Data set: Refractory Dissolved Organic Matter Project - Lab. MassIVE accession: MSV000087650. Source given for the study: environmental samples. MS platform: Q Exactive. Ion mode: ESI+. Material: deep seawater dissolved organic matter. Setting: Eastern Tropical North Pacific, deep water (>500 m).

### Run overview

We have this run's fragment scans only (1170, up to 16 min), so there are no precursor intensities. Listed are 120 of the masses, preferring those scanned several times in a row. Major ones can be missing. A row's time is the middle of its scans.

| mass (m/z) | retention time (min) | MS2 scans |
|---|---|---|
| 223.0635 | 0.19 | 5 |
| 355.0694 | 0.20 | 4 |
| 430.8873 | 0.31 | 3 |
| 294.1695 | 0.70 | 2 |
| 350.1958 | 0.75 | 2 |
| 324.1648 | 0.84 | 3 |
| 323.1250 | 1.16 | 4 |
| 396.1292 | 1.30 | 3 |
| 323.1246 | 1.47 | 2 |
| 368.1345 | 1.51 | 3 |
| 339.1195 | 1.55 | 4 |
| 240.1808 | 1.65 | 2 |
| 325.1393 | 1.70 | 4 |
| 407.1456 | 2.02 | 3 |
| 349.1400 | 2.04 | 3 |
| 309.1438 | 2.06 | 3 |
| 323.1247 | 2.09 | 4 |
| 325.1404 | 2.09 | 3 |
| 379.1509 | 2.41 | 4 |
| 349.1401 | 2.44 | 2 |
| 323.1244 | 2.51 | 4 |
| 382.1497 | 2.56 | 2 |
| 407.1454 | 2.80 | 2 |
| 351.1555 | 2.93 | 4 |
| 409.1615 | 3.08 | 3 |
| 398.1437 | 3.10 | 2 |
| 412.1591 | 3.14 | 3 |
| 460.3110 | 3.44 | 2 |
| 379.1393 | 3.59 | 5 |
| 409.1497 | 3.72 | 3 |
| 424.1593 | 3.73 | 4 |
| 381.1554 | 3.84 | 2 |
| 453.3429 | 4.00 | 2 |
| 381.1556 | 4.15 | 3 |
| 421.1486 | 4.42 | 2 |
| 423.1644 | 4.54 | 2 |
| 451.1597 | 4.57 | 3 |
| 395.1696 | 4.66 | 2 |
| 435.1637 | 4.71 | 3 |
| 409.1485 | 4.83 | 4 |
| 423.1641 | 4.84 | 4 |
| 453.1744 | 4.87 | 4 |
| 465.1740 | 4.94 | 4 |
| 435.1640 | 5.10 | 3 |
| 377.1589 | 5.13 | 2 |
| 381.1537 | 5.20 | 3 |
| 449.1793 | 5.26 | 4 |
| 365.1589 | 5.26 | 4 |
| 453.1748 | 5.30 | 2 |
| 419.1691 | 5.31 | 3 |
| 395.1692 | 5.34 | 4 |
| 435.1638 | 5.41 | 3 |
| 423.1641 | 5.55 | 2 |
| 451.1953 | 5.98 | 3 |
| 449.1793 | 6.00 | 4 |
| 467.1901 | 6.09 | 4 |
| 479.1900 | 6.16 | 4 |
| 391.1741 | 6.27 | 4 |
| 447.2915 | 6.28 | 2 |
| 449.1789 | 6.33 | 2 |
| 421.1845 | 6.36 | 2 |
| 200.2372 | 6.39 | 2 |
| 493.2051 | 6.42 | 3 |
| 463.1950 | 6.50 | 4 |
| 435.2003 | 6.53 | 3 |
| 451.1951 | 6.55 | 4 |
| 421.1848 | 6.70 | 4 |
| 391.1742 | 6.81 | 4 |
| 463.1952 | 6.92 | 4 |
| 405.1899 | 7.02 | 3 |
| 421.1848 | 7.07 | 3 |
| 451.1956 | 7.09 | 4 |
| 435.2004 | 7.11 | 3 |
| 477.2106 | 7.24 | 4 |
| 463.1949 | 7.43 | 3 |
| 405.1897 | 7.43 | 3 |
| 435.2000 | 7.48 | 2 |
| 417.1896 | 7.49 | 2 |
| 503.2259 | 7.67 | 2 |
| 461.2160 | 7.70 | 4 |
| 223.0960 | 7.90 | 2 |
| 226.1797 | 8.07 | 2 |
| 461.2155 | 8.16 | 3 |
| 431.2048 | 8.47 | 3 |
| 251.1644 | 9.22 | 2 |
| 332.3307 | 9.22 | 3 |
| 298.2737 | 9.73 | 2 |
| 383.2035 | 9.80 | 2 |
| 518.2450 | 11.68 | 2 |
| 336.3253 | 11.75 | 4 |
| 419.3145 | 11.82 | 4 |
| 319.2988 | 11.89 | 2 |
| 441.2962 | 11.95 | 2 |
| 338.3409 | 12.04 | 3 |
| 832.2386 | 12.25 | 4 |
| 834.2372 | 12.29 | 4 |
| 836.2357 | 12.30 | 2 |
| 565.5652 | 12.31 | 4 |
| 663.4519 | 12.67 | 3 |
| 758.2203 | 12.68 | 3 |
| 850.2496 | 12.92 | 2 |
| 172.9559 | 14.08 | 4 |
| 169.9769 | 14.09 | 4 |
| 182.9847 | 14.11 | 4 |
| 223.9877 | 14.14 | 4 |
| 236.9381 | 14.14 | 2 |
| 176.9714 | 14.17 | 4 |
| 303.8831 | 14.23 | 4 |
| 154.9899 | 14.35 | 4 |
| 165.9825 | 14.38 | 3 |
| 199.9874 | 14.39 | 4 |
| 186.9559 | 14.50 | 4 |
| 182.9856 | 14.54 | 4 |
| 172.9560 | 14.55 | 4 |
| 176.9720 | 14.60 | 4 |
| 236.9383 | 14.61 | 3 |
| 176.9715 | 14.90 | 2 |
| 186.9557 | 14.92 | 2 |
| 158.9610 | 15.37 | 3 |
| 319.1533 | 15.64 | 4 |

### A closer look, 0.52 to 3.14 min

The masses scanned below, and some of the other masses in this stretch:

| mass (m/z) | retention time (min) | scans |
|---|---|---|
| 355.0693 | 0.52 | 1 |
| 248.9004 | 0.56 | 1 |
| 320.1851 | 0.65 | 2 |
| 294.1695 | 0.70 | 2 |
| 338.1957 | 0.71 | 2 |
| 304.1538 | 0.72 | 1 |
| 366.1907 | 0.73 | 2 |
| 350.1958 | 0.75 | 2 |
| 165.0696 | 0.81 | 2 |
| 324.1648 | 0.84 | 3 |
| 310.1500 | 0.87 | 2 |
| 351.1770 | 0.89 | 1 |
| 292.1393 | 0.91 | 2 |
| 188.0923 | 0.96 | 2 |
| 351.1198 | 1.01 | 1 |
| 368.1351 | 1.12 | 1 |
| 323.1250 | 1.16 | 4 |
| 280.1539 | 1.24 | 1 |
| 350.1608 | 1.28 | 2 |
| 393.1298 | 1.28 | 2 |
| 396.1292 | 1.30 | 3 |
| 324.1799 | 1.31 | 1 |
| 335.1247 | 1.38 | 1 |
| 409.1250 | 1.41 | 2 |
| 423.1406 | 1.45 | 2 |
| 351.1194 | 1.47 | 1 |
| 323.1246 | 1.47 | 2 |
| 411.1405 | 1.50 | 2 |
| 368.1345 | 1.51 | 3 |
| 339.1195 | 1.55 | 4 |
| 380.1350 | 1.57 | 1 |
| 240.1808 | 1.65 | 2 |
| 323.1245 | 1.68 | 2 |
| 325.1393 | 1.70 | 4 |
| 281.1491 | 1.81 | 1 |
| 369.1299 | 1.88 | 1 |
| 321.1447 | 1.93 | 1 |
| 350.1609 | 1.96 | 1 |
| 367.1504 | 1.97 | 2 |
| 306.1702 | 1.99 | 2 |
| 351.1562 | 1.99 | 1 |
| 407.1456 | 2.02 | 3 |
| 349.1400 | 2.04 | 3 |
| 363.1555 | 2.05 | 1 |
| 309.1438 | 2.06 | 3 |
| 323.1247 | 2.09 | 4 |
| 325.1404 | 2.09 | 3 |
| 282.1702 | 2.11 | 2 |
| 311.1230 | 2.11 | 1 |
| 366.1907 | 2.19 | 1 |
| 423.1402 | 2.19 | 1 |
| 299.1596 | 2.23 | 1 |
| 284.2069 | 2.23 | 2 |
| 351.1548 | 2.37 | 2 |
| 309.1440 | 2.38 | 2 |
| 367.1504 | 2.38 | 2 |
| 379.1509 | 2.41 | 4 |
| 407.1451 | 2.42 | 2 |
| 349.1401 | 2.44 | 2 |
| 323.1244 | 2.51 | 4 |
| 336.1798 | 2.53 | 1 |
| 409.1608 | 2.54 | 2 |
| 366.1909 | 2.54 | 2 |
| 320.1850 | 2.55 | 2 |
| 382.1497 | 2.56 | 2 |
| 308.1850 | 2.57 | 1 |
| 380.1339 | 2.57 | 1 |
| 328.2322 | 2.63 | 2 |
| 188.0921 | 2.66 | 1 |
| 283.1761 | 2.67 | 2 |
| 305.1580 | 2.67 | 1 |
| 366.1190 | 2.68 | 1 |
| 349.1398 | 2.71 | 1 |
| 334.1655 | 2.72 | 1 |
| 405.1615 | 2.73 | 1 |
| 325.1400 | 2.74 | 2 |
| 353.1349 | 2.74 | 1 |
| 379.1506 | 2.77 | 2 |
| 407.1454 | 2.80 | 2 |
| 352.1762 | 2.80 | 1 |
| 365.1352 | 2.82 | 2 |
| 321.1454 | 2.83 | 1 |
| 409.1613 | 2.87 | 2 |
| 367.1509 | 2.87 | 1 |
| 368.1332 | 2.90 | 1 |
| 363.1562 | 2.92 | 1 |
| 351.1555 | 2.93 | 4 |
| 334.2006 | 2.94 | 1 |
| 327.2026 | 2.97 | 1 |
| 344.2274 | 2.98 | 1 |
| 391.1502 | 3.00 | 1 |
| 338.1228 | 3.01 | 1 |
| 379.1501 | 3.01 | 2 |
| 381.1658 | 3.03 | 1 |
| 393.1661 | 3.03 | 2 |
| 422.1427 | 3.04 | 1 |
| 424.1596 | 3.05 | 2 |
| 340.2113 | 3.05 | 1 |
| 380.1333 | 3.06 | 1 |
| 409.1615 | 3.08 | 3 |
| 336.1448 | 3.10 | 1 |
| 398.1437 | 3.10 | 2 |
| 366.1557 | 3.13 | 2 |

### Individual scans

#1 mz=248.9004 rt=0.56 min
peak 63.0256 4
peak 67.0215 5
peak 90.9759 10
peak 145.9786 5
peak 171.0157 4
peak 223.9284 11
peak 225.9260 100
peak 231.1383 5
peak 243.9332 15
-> Likely inorganic or metal-containing ion. Estimated probability 0.65.

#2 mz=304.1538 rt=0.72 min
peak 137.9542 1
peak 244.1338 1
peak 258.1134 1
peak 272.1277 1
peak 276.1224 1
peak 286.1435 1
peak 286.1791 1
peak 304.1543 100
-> Composition C17H22NO4+; not identified further.

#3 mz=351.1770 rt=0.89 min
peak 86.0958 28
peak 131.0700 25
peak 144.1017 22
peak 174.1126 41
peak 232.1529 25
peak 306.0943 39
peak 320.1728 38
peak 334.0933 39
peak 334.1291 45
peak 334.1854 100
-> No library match. No confident formula. Small ions: 144.1017 C7H14NO2+, 131.0700 C6H11O3+, 86.0958 C5H12N+.

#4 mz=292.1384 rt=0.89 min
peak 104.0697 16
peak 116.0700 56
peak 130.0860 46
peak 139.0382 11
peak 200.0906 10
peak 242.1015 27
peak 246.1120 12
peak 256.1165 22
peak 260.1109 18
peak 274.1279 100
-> Tentative composition C12H22NO7+. Estimated probability 0.85.
Peak assignments: 274.1279: C12H20NO6+ (H2O lost); 260.1109: C11H18NO6+ (CH4O lost); 256.1165: C12H18NO5+ (2 H2O lost); 242.1015: C11H16NO5+; 200.0906: C9H14NO4+ (C3H8O3 lost); 139.0382: C7H7O3+; 130.0860: C6H12NO2+; 116.0700: C5H10NO2+; 104.0697: C4H10NO2+

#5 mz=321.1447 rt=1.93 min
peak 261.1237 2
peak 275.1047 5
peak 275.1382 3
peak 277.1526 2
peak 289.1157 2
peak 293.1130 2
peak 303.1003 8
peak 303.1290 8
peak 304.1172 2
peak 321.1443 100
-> Composition C16H21N2O5+; not identified further.

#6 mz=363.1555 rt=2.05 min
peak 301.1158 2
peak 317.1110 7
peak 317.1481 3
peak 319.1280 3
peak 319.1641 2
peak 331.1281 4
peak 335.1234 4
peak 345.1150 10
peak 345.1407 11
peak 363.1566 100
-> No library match. No confident formula. Mass differences fit C2H4 to 335.1234, CH4O to 331.1281, CO2 to 319.1641.

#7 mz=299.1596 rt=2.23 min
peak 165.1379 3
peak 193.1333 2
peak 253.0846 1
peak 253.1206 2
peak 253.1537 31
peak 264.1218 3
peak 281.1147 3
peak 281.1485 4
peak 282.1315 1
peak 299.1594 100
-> Composition C14H23N2O5+; not identified further. Estimated probability 0.95.
Peak assignments: 299.1594: C14H23N2O5+ precursor; 282.1315: C14H20NO5+ (NH3 lost); 281.1485: C14H21N2O4+ (H2O lost); 264.1218: C14H18NO4+ (H2O + NH3 lost); 253.1537: C13H21N2O3+ (CH2O2 lost); 193.1333: C11H17N2O+; 165.1379: C10H17N2+

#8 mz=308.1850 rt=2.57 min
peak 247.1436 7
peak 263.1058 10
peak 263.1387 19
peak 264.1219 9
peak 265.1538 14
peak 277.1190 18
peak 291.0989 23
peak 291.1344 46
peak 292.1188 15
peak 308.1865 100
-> Likely metal adduct ion. Estimated probability 0.80.

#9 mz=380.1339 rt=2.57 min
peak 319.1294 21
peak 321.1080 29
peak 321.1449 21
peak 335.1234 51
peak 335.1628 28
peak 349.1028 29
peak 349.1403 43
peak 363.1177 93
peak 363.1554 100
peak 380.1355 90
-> Likely metal adduct ion. Estimated probability 0.60.

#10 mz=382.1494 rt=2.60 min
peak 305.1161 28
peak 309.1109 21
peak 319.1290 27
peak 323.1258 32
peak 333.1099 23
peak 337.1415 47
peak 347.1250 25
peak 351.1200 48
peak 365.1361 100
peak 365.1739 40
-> Likely metal adduct ion. Estimated probability 0.73.

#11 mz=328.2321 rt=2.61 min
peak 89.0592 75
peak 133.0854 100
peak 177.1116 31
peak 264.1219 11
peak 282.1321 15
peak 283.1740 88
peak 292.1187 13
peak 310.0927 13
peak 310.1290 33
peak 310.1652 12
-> Ion C14H34NO7+, likely [M+NH4]+ of C14H30O7; structure open. Estimated probability 0.82.
Ranked candidates for C14H30O7 [M+NH4]+: CCOCCOCCOCCOCCOCCOCCO 10%; CCC(O)COCCOCCOCCOCCOCCO 4%; other 86%
Peak assignments: 283.1740: C12H27O7+ (C2H7N lost); 177.1116: C8H17O4+; 133.0854: C6H13O3+; 89.0592: C4H9O2+

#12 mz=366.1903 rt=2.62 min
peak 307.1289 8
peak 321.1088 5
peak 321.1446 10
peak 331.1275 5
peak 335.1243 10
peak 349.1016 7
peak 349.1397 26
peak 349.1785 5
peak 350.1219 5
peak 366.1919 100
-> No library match. No confident formula.

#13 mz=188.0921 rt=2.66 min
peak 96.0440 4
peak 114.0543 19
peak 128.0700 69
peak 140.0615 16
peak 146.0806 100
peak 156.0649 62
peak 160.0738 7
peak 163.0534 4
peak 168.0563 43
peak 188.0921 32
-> Ion C8H14NO4+, likely [M+H]+ of C8H13NO4; structure open. Estimated probability 0.86.
Peak assignments: 188.0921: C8H14NO4+ precursor; 156.0649: C7H10NO3+ (CH4O lost); 146.0806: C6H12NO3+ (C2H2O lost); 128.0700: C6H10NO2+ (C2H4O2 lost); 114.0543: C5H8NO2+ (C3H6O2 lost)

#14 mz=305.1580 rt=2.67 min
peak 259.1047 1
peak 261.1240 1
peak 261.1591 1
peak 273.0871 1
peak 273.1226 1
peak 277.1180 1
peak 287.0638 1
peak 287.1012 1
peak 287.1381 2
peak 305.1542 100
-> Composition C12H26NaO7+; not identified further. Another ion of the same compound would help confirm this.

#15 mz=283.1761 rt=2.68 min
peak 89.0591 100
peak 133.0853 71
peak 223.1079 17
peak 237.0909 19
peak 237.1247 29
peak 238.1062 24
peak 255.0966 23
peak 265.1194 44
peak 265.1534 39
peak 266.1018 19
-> [M+H]+ of C12H26O7; best candidate, uncertain: Hexaethylene glycol, OCCOCCOCCOCCOCCOCCO.

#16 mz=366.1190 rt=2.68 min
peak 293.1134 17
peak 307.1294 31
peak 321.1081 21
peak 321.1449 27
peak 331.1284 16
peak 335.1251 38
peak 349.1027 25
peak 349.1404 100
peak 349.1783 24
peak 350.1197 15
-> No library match. No confident formula.

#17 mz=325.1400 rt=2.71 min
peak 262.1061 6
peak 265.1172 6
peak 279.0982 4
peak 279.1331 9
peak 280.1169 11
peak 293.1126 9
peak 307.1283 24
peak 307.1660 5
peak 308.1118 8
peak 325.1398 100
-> Ion C15H21N2O6+, likely [M+H]+ of C15H20N2O6; structure open. Estimated probability 0.78.
Peak assignments: 325.1398: C15H21N2O6+ precursor; 308.1118: C15H18NO6+ (NH3 lost); 307.1283: C15H19N2O5+ (H2O lost); 293.1126: C14H17N2O5+ (CH4O lost); 280.1169: C14H18NO5+ (CH3NO lost); 279.1331: C14H19N2O4+ (CH2O2 lost); 265.1172: C13H17N2O4+ (C2H4O2 lost); 262.1061: C14H16NO4+ (CH5NO2 lost)

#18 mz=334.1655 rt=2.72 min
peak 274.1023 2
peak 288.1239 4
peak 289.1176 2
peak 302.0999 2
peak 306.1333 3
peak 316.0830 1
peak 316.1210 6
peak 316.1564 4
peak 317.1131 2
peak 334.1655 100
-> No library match. No confident formula. Mass differences fit C2H4 to 306.1333, C2H6O to 288.1239.

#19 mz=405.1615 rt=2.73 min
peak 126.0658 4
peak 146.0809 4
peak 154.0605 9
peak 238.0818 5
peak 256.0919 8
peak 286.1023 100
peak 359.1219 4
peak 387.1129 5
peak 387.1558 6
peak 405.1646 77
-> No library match. Tentative formulas, best first: C16H21N8O5+, score 0.14; C15H25N4O9+, score 0.09. Small ions: 154.0605 C6H8N3O2+.

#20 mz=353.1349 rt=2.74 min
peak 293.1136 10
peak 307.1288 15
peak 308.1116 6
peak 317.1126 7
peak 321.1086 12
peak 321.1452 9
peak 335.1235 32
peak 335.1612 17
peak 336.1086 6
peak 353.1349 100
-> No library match. No confident formula. Mass differences fit H2O to 335.1235, CH4O to 321.1086, CH2O2 to 307.1288, C2H4O2 to 293.1136.

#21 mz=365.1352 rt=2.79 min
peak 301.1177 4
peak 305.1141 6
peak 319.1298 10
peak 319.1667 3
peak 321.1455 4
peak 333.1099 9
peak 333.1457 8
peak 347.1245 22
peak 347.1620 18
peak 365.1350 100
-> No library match. No confident formula. Mass differences fit H2O to 347.1245, CO2 to 321.1455, CH2O2 to 319.1298, C2H4O2 to 305.1141.

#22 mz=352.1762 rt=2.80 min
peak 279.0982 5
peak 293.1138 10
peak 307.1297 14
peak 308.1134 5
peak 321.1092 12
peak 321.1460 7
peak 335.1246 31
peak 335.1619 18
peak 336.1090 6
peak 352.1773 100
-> Likely metal adduct ion. Estimated probability 0.83.

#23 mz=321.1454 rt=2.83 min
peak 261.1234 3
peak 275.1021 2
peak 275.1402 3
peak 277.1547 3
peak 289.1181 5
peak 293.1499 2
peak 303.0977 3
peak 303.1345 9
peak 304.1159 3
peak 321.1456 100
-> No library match. No confident formula. Mass differences fit H2O to 303.1345, CH4O to 289.1181, CH2O2 to 275.1402, C2H4O2 to 261.1234.

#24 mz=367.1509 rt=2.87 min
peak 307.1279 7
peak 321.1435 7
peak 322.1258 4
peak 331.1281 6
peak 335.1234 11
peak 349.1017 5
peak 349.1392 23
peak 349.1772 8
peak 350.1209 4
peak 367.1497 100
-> Tentative composition C20H24NaO5+. This scan alone may not settle the call. Estimated probability 0.84.
Peak assignments: 367.1497: C20H24NaO5+ precursor; 349.1392: C20H22NaO4+ (H2O lost); 335.1234: C19H20NaO4+ (CH4O lost); 321.1435: C19H22NaO3+ (CH2O2 lost); 307.1279: C18H20NaO3+ (C2H4O2 lost)

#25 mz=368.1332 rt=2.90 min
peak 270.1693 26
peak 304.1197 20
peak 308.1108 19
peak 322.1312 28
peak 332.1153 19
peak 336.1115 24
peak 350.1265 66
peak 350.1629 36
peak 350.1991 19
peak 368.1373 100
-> Likely metal adduct ion. This scan alone may not settle the call. Estimated probability 0.64.

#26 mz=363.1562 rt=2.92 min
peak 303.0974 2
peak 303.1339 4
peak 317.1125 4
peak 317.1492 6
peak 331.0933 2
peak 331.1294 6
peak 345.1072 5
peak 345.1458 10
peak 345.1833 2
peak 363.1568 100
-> Tentative composition C19H19N6O2+. Another ion of the same compound would help confirm this.

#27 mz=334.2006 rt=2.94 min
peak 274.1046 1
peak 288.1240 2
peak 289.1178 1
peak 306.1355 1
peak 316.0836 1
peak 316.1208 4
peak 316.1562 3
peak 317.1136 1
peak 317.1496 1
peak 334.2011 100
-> Tentative composition C19H28NO4+. The call may need more than this one scan.

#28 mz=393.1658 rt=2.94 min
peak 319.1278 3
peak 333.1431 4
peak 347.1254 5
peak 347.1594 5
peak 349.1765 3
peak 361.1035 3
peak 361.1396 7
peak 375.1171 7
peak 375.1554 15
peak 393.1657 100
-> Tentative composition C22H26NaO5+. This scan alone may not settle the call. Estimated probability 0.65.
Peak assignments: 393.1657: C22H26NaO5+ precursor; 375.1554: C22H24NaO4+ (H2O lost); 361.1396: C21H22NaO4+ (CH4O lost); 349.1765: C21H26NaO3+ (CO2 lost); 347.1594: C21H24NaO3+ (CH2O2 lost); 319.1278: C19H20NaO3+ (C3H6O2 lost)

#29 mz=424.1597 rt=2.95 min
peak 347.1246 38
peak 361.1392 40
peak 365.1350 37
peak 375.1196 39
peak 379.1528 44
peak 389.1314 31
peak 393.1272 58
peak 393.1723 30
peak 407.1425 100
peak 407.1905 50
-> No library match. No confident formula.

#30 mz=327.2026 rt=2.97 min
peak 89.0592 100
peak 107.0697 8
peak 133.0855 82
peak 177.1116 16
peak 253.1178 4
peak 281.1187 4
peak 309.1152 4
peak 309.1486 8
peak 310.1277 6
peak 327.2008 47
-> [M+H]+ of C14H30O8, probably heptaethylene glycol, OCCOCCOCCOCCOCCOCCOCCO. Estimated probability 0.85.
Ranked candidates for C14H30O8 [M+H]+: heptaethylene glycol, OCCOCCOCCOCCOCCOCCOCCO 85%; other 15%
Peak assignments: 327.2008: C14H31O8+ precursor; 177.1116: C8H17O4+; 133.0855: C6H13O3+; 107.0697: C4H11O3+; 89.0592: C4H9O2+

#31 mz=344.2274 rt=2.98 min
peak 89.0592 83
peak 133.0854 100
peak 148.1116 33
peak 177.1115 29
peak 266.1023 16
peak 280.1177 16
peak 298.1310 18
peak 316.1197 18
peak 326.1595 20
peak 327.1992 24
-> Composition C14H34NO8+; not identified further. Estimated probability 0.98. Likely class: Organooxygen compounds.
Peak assignments: 327.1992: C14H31O8+ (NH3 lost); 177.1115: C8H17O4+; 133.0854: C6H13O3+; 89.0592: C4H9O2+

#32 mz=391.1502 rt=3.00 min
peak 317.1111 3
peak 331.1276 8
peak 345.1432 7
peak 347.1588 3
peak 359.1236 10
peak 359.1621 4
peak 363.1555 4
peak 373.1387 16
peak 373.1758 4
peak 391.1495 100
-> Likely metal adduct ion. Estimated probability 0.60.

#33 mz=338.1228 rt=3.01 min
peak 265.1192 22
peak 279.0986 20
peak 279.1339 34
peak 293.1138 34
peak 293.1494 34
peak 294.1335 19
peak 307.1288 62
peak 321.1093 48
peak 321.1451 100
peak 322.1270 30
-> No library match. No confident formula. Mass differences fit CO2 to 294.1335.

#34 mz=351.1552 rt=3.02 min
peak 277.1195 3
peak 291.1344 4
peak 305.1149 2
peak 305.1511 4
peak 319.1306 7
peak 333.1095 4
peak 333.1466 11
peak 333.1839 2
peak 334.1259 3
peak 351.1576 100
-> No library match. No confident formula. Mass differences fit C2H4O2 to 291.1344.

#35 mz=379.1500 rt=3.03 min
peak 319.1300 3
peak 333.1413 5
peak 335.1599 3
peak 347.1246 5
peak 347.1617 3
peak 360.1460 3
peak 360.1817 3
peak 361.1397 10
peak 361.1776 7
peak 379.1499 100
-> Ion C21H24NaO5+, likely [M+Na]+ of C21H24O5; structure open.

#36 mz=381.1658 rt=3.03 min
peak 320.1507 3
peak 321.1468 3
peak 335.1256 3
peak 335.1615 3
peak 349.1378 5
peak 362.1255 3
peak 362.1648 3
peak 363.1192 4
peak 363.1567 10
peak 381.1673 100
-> Tentative composition C19H21N6O3+. This scan alone may not settle the call.

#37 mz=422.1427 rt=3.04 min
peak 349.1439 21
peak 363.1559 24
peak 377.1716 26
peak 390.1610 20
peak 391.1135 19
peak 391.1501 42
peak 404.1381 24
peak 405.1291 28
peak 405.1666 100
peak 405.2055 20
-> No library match. No confident formula.

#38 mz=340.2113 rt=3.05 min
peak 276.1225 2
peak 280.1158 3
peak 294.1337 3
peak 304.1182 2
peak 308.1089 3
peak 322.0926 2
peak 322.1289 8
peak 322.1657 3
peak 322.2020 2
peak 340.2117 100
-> Likely calcium adduct ion: CaC12H34N3O5+. Estimated probability 0.52.

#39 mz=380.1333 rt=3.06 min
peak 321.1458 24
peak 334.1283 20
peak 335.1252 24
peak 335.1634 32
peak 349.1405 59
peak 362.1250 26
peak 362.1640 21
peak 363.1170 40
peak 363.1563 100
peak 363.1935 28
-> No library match. No confident formula. Mass differences fit CH2O2 to 334.1283.

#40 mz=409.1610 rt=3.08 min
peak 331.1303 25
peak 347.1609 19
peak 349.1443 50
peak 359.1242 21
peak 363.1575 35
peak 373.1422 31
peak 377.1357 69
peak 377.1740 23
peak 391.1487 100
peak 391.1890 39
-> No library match. No confident formula. Mass differences fit H2O to 391.1487.

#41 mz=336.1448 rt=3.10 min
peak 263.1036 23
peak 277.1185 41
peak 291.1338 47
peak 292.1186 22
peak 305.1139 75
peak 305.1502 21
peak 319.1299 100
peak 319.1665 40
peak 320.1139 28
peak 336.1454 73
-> Likely metal adduct ion. Estimated probability 0.50.

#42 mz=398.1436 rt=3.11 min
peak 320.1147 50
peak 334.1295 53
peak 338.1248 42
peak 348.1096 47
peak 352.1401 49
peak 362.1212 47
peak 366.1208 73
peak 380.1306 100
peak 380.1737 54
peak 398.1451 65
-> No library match. No confident formula. Mass differences fit 2 H2O to 362.1212.

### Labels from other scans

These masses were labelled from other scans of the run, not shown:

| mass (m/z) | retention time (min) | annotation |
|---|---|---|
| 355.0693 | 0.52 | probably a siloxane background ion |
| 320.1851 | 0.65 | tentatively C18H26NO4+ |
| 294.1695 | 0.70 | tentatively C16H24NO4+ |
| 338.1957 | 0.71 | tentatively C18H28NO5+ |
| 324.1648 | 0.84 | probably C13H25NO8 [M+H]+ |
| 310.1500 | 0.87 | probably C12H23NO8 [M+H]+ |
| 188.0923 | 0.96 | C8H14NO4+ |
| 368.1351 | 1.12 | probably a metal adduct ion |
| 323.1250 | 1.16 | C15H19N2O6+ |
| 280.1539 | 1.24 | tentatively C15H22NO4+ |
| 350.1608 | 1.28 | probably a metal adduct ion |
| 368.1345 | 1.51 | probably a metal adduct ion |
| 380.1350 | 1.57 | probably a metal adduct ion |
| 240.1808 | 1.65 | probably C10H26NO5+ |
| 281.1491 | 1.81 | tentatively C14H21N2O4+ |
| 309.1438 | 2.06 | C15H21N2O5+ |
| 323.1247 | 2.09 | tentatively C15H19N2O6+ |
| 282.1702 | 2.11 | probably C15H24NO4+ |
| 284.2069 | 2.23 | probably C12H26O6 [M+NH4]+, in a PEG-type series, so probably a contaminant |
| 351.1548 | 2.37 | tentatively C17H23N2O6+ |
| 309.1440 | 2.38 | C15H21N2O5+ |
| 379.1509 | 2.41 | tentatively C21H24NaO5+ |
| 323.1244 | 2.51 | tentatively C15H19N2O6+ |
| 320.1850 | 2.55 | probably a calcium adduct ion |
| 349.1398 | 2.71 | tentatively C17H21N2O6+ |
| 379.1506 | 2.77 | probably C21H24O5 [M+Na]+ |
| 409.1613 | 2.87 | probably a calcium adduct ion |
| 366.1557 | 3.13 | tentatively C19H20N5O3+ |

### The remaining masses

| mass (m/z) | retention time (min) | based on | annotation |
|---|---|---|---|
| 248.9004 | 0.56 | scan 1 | probably an inorganic or metal-containing ion |
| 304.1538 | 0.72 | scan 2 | probably C17H22NO4+ |
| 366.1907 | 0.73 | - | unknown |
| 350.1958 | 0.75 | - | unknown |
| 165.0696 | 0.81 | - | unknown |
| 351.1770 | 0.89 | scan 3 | unknown |
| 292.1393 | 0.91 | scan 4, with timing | probably [M+H-H2O]+ of the molecule that gives 310.1500 (C12H23NO8) |
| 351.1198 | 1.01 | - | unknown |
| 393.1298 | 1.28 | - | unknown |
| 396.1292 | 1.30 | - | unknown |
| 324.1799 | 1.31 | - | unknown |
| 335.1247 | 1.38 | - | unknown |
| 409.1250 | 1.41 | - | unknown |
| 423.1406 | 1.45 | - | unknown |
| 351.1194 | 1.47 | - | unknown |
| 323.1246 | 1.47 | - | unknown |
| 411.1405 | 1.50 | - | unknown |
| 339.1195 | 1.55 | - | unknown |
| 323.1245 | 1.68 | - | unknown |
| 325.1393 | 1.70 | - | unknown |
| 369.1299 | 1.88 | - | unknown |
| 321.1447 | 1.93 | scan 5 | probably C16H21N2O5+ |
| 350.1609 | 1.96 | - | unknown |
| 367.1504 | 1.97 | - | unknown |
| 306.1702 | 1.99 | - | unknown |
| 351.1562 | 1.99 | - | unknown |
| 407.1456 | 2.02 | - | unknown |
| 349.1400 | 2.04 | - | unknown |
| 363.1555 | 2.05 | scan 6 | unknown |
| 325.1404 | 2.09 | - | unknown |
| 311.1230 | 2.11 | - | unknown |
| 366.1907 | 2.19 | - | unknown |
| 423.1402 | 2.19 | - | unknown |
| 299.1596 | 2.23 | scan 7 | C14H23N2O5+ |
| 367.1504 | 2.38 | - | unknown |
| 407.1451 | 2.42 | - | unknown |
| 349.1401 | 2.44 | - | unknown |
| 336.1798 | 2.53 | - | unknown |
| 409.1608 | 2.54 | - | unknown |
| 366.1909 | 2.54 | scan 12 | unknown |
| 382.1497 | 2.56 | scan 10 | probably a metal adduct ion |
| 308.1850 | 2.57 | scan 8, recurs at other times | probably a metal adduct ion (perhaps background, or a peak's tail) |
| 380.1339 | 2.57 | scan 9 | probably a metal adduct ion |
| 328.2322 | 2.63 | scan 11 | probably C14H30O7 [M+NH4]+, in a PEG-type series, so probably a contaminant |
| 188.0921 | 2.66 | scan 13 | probably C8H13NO4 [M+H]+ |
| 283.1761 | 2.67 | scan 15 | tentatively Hexaethylene glycol, C12H26O7 [M+H]+, usually a lab contaminant |
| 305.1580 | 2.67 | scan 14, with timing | probably [M+Na]+ of the molecule that gives 283.1761 (tentatively Hexaethylene glycol), usually a lab contaminant |
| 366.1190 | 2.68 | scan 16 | unknown |
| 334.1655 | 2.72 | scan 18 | unknown |
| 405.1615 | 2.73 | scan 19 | unknown |
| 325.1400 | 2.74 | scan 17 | probably C15H20N2O6 [M+H]+ |
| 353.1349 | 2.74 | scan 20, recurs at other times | unknown (perhaps background, or a peak's tail) |
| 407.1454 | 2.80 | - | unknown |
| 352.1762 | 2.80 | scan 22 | probably a metal adduct ion |
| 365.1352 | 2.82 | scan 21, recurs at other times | unknown (perhaps background, or a peak's tail) |
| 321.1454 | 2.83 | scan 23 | unknown |
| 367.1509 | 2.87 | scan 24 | tentatively C20H24NaO5+ |
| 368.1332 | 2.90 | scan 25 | probably a metal adduct ion |
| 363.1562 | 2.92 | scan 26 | tentatively C19H19N6O2+ |
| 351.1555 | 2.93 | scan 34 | unknown |
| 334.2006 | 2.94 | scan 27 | tentatively C19H28NO4+ |
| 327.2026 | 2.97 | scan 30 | likely heptaethylene glycol, C14H30O8 [M+H]+, usually a lab contaminant |
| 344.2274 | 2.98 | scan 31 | C14H34NO8+ |
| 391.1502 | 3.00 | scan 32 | probably a metal adduct ion |
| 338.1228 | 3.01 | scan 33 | unknown |
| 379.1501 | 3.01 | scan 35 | probably C21H24O5 [M+Na]+ |
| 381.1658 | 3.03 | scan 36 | tentatively C19H21N6O3+ |
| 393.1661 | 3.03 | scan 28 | tentatively C22H26NaO5+ |
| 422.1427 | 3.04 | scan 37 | unknown |
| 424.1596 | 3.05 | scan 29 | unknown |
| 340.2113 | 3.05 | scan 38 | probably a calcium adduct ion |
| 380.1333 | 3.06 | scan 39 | unknown |
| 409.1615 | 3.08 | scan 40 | unknown |
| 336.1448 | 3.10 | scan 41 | probably a metal adduct ion |
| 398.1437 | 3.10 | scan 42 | unknown |

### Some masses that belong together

- At 0.87 min, 2 masses probably come from one molecule, C12H23NO8: 310.1500 [M+H]+ and 292.1393 [M+H-H2O]+.
- At 2.67 min, 2 masses probably come from one molecule, tentatively Hexaethylene glycol (C12H26O7), usually a lab contaminant: 283.1761 [M+H]+ and 305.1580 [M+Na]+.